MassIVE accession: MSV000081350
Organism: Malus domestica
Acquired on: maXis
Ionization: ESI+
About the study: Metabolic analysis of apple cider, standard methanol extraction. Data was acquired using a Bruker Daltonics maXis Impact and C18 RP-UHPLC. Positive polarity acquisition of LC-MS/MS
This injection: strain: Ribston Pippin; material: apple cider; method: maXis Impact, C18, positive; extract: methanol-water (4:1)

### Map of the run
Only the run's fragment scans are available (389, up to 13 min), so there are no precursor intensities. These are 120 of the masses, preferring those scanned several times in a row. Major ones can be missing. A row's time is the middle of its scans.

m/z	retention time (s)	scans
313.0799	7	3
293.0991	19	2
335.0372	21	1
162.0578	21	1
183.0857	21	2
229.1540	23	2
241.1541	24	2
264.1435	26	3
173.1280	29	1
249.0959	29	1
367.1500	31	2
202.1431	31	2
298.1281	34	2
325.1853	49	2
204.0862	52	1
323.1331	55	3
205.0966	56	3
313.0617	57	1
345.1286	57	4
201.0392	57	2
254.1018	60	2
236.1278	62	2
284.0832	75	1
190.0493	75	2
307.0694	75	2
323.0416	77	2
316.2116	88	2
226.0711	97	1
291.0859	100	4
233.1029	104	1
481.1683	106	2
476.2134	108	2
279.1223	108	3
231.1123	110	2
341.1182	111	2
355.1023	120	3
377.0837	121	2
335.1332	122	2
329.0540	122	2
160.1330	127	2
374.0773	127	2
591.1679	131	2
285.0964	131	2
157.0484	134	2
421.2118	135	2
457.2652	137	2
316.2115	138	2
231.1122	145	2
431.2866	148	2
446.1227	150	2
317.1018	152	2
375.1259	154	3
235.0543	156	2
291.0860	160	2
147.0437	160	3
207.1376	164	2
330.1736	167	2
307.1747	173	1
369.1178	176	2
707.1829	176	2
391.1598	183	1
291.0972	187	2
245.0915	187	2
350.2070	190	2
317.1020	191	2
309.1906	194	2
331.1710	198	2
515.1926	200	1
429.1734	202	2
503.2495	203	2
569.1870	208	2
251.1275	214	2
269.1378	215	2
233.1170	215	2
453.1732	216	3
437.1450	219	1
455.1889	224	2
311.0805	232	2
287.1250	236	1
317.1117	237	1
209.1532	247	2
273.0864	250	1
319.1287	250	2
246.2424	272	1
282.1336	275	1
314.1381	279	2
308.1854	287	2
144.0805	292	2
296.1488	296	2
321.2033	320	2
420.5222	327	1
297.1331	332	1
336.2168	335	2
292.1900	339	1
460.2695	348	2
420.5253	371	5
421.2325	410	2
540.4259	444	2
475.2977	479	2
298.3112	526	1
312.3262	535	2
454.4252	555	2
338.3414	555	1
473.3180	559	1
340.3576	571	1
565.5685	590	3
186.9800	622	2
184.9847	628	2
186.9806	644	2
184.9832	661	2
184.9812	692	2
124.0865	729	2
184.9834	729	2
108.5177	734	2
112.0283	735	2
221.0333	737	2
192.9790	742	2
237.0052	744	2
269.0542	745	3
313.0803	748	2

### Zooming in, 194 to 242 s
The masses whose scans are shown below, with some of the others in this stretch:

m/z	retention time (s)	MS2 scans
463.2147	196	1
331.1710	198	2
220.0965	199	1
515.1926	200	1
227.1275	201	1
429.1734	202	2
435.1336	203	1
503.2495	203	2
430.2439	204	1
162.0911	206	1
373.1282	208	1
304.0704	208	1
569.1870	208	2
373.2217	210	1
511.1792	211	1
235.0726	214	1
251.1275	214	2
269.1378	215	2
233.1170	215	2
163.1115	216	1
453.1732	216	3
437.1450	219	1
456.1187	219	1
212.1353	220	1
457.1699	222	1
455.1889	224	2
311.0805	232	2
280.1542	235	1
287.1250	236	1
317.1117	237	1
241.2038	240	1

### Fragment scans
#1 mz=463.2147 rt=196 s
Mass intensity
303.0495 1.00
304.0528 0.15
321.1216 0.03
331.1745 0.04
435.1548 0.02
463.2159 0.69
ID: Ion formula C19H36NaO11+; adduct and structure open. A better scan would help confirm this. Some main peaks are unassigned, so the spectrum may be mixed.

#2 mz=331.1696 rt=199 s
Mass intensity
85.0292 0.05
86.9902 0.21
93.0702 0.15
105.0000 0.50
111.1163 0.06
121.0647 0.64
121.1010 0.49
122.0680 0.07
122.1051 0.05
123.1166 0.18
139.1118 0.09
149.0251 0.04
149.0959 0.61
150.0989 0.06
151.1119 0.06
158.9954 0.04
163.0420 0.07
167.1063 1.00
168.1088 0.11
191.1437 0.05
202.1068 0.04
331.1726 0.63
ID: Fragments with one fitting formula: 151.1119 C10H15O+, 149.0959 C10H13O+, 139.1118 C9H15O+, 123.1166 C9H15+, 121.1010 C9H13+, 121.0647 C8H9O+, 111.1163 C8H15+, 93.0702 C7H9+.

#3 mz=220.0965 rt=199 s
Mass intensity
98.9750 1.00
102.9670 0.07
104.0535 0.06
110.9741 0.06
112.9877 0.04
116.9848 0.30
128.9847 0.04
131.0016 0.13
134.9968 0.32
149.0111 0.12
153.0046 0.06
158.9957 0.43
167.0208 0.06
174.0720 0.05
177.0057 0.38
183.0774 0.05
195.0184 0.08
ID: Likely calcium adduct ion: CaC6H18N3O3+. (p = 0.66)

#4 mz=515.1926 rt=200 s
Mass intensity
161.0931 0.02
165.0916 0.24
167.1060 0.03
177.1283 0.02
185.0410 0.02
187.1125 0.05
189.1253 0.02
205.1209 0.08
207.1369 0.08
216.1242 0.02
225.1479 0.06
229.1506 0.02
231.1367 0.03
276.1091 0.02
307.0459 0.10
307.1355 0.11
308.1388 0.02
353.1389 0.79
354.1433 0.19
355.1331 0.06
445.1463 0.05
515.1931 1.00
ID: Tentative composition C22H36NaO10S+. (p = 0.64).
Assigned peaks: 165.0916: C10H13O2+; 207.1369: C13H19O2+; 225.1479: C13H21O3+; 307.0459: C9H16NaO8S+; 353.1389: C16H26NaO5S+; 515.1931: C22H36NaO10S+ (precursor)

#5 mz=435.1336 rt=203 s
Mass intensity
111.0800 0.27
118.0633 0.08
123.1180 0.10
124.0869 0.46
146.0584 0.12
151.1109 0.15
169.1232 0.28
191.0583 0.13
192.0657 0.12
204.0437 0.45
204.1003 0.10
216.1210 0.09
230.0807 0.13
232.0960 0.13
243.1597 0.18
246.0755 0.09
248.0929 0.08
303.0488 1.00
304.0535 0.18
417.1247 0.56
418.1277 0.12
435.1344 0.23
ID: Likely formula C19H22N4O6S ([M+H]+, ion C19H23N4O6S+). (p = 0.85). Likely class: Benzene and substituted derivatives. A better scan would help confirm this.
Assigned peaks: 111.0800: C7H11O+; 124.0869: C6H10N3+; 146.0584: C7H6N4+•; 151.1109: C10H15O+; 191.0583: C10H9NO3+•; 192.0657: C10H10NO3+; 232.0960: C13H14NO3+; 303.0488: C13H9N3O6+•; 435.1344: C19H23N4O6S+ (precursor)

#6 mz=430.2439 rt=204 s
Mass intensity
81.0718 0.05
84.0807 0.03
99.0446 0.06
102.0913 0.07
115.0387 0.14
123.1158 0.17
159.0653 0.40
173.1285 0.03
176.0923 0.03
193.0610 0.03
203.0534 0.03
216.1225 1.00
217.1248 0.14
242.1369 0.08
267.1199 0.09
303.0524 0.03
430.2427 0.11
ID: [M+H]+ of C21H35NO8, probably COC(=O)CCC(=O)OCCN1C(C)(C)CC(OC(=O)CCC(=O)OC)CC1(C)C. (p = 0.77). Likely class: Carboxylic acids and derivatives.
Structure candidates for C21H35NO8 [M+H]+, most likely first: COC(=O)CCC(=O)OCCN1C(C)(C)CC(OC(=O)CCC(=O)OC)CC1(C)C (77%); other (23%)
Assigned peaks: 99.0446: C5H7O2+; 102.0913: C5H12NO+; 115.0387: C5H7O3+ (*C(=O)CCC(=O)OC); 123.1158: C9H15+; 159.0653: C7H11O4+ (*CCOC(=O)CCC(=O)OC); 216.1225: C10H18NO4+; 430.2427: C21H36NO8+ (precursor)

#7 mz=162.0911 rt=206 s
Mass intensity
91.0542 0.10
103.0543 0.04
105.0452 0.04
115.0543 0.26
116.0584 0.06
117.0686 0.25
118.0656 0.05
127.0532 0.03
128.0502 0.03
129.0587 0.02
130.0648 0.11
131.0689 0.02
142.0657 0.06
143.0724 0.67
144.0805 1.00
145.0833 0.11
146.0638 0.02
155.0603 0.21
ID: [M+H]+ of C10H11NO, probably Indole-3-ethanol, OCCc1c[nH]c2ccccc12. (p = 0.77). Likely class: Indoles and derivatives.
Structure candidates for C10H11NO [M+H]+, most likely first: Indole-3-ethanol, OCCc1c[nH]c2ccccc12 (77%); other (23%)
Assigned peaks: 91.0542: C7H7+; 103.0543: C8H7+; 115.0543: C9H7+; 118.0656: C8H8N+; 130.0648: C9H8N+ indolylmethyl (quinolinium); 143.0724: C10H9N+•; 144.0805: C10H10N+

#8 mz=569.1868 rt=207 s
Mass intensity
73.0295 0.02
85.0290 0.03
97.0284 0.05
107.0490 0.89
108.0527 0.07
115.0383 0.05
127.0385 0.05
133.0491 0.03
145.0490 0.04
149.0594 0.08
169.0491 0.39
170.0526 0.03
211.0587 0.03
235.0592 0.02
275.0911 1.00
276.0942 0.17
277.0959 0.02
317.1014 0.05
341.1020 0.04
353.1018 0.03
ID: Likely formula C26H32O14 ([M+H]+, ion C26H33O14+). (p = 1.00). Likely class: Flavonoids.
Assigned peaks: 97.0284: C5H5O2+; 107.0490: C7H7O+; 115.0383: C5H7O3+; 127.0385: C6H7O3+; 149.0594: C9H9O2+; 169.0491: C8H9O4+; 275.0911: C15H15O5+; 317.1014: C17H17O6+

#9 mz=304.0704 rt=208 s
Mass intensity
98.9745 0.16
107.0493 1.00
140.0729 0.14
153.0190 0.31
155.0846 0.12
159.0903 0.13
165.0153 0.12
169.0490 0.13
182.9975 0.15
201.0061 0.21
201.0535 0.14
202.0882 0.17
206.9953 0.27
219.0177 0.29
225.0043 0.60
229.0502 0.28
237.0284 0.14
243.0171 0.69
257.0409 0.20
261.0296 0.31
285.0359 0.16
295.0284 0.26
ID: Likely calcium adduct ion: CaC10H18NO7+. (p = 0.62)

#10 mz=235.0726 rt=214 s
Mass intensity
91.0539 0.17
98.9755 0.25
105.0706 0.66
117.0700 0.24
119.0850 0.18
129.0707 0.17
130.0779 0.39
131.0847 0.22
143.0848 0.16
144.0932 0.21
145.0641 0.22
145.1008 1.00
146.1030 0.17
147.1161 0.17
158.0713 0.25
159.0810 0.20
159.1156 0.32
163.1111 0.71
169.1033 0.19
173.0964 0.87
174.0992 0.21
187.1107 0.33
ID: Fragments with one fitting formula: 143.0848 C11H11+, 131.0847 C10H11+, 117.0700 C9H9+, 91.0539 C7H7+. Commonly read as 91.0539 (benzyl or tropylium), though other structures fit.

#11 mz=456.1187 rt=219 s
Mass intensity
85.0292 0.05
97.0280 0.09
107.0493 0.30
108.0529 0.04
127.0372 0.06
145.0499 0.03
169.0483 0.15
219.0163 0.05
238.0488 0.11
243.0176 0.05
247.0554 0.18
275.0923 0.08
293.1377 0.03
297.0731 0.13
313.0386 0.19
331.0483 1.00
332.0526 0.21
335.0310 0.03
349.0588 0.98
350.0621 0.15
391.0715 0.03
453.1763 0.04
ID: Fragments with one fitting formula: 107.0493 C7H7O+.

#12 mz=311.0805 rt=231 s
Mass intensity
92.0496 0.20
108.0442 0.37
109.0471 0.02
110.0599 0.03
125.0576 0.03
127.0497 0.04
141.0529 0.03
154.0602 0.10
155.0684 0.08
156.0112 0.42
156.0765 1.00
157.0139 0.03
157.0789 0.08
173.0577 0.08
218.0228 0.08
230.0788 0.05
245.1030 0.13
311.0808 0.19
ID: [M+H]+ of C12H14N4O4S, probably Sulfadimethoxine, COc1cc(NS(=O)(=O)c2ccc(N)cc2)nc(OC)n1. (p = 0.79). Likely class: Benzene and substituted derivatives.
Structure candidates for C12H14N4O4S [M+H]+, most likely first: Sulfadimethoxine, COc1cc(NS(=O)(=O)c2ccc(N)cc2)nc(OC)n1 (79%); sulphamoprine, COc1cc(OC)nc(NS(=O)(=O)c2ccc(N)cc2)n1 (9%); Sulfadoxine, COc1ncnc(NS(=O)(=O)c2ccc(N)cc2)c1OC (5%); other (7%)
Assigned peaks: 92.0496: C6H6N+ (*c1ccc(N)cc1); 108.0442: C6H6NO+; 154.0602: C6H8N3O2+ (*Nc1cc(OC)nc(OC)n1); 156.0112: C6H6NO2S+ (*S(=O)(=O)c1ccc(N)cc1); 156.0765: C6H10N3O2+ (*Nc1cc(OC)nc(OC)n1); 218.0228: C6H8N3O4S+ (*S(=O)(=O)Nc1cc(OC)nc(OC)n1); 245.1030: C12H13N4O2+; 311.0808: C12H15N4O4S+ (precursor)

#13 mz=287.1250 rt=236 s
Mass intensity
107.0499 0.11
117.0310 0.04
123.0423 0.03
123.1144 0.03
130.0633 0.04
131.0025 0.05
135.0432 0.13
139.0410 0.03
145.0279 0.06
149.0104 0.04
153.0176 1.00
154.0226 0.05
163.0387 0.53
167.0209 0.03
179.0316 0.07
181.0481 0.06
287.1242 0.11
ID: Likely calcium adduct ion: CaC9H24N2O4Na+. (p = 0.50)

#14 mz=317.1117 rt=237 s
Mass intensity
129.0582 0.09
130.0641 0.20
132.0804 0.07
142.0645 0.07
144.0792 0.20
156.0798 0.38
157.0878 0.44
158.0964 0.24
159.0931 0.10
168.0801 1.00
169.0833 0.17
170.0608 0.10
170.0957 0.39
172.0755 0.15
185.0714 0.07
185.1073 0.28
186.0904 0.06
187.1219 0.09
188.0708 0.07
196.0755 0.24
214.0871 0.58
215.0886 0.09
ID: Likely calcium adduct ion: CaC10H21N4O5+. (p = 0.52)

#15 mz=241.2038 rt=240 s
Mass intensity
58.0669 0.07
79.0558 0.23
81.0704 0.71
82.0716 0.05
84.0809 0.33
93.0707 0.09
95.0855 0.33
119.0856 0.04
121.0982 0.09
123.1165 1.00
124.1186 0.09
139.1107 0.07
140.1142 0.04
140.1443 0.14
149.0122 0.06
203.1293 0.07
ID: Fragments with one fitting formula: 84.0809 C5H10N+. Commonly read as 84.0809 (lysine or pipecolate immonium), though other structures fit.

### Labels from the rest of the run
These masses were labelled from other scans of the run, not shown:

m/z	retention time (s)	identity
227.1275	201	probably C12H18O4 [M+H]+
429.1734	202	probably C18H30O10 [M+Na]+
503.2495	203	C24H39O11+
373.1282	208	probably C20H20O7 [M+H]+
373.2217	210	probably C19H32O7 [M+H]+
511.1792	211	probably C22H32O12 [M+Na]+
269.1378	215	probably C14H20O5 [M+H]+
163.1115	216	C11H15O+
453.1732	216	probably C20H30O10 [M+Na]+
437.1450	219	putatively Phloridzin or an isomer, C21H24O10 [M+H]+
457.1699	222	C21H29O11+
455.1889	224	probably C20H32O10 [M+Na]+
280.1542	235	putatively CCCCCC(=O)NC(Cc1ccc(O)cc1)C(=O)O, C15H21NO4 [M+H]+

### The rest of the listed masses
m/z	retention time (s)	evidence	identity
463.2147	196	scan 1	probably C19H36NaO11+ (the spectrum may be mixed)
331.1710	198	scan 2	unlabelled
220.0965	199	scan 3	probably a calcium adduct ion
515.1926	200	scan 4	tentatively C22H36NaO10S+
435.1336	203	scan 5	probably C19H22N4O6S [M+H]+
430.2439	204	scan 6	likely COC(=O)CCC(=O)OCCN1C(C)(C)CC(OC(=O)CCC(=O)OC)CC1(C)C, C21H35NO8 [M+H]+, usually a lab contaminant
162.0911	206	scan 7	likely Indole-3-ethanol, C10H11NO [M+H]+
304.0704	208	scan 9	probably a calcium adduct ion
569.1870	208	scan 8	probably C26H32O14 [M+H]+
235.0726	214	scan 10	unlabelled
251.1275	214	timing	probably [M+H-H2O]+ of the molecule that gives 269.1378 (C14H20O5)
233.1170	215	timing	probably [M+H-2H2O]+ of the molecule that gives 269.1378 (C14H20O5)
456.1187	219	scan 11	unlabelled
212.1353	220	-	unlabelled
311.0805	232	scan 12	likely Sulfadimethoxine, C12H14N4O4S [M+H]+, often an added standard
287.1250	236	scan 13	probably a calcium adduct ion
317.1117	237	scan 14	probably a calcium adduct ion
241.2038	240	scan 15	unlabelled

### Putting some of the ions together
- At 215 s, 3 masses probably come from one molecule, C14H20O5: 269.1378 [M+H]+, 251.1275 [M+H-H2O]+ and 233.1170 [M+H-2H2O]+.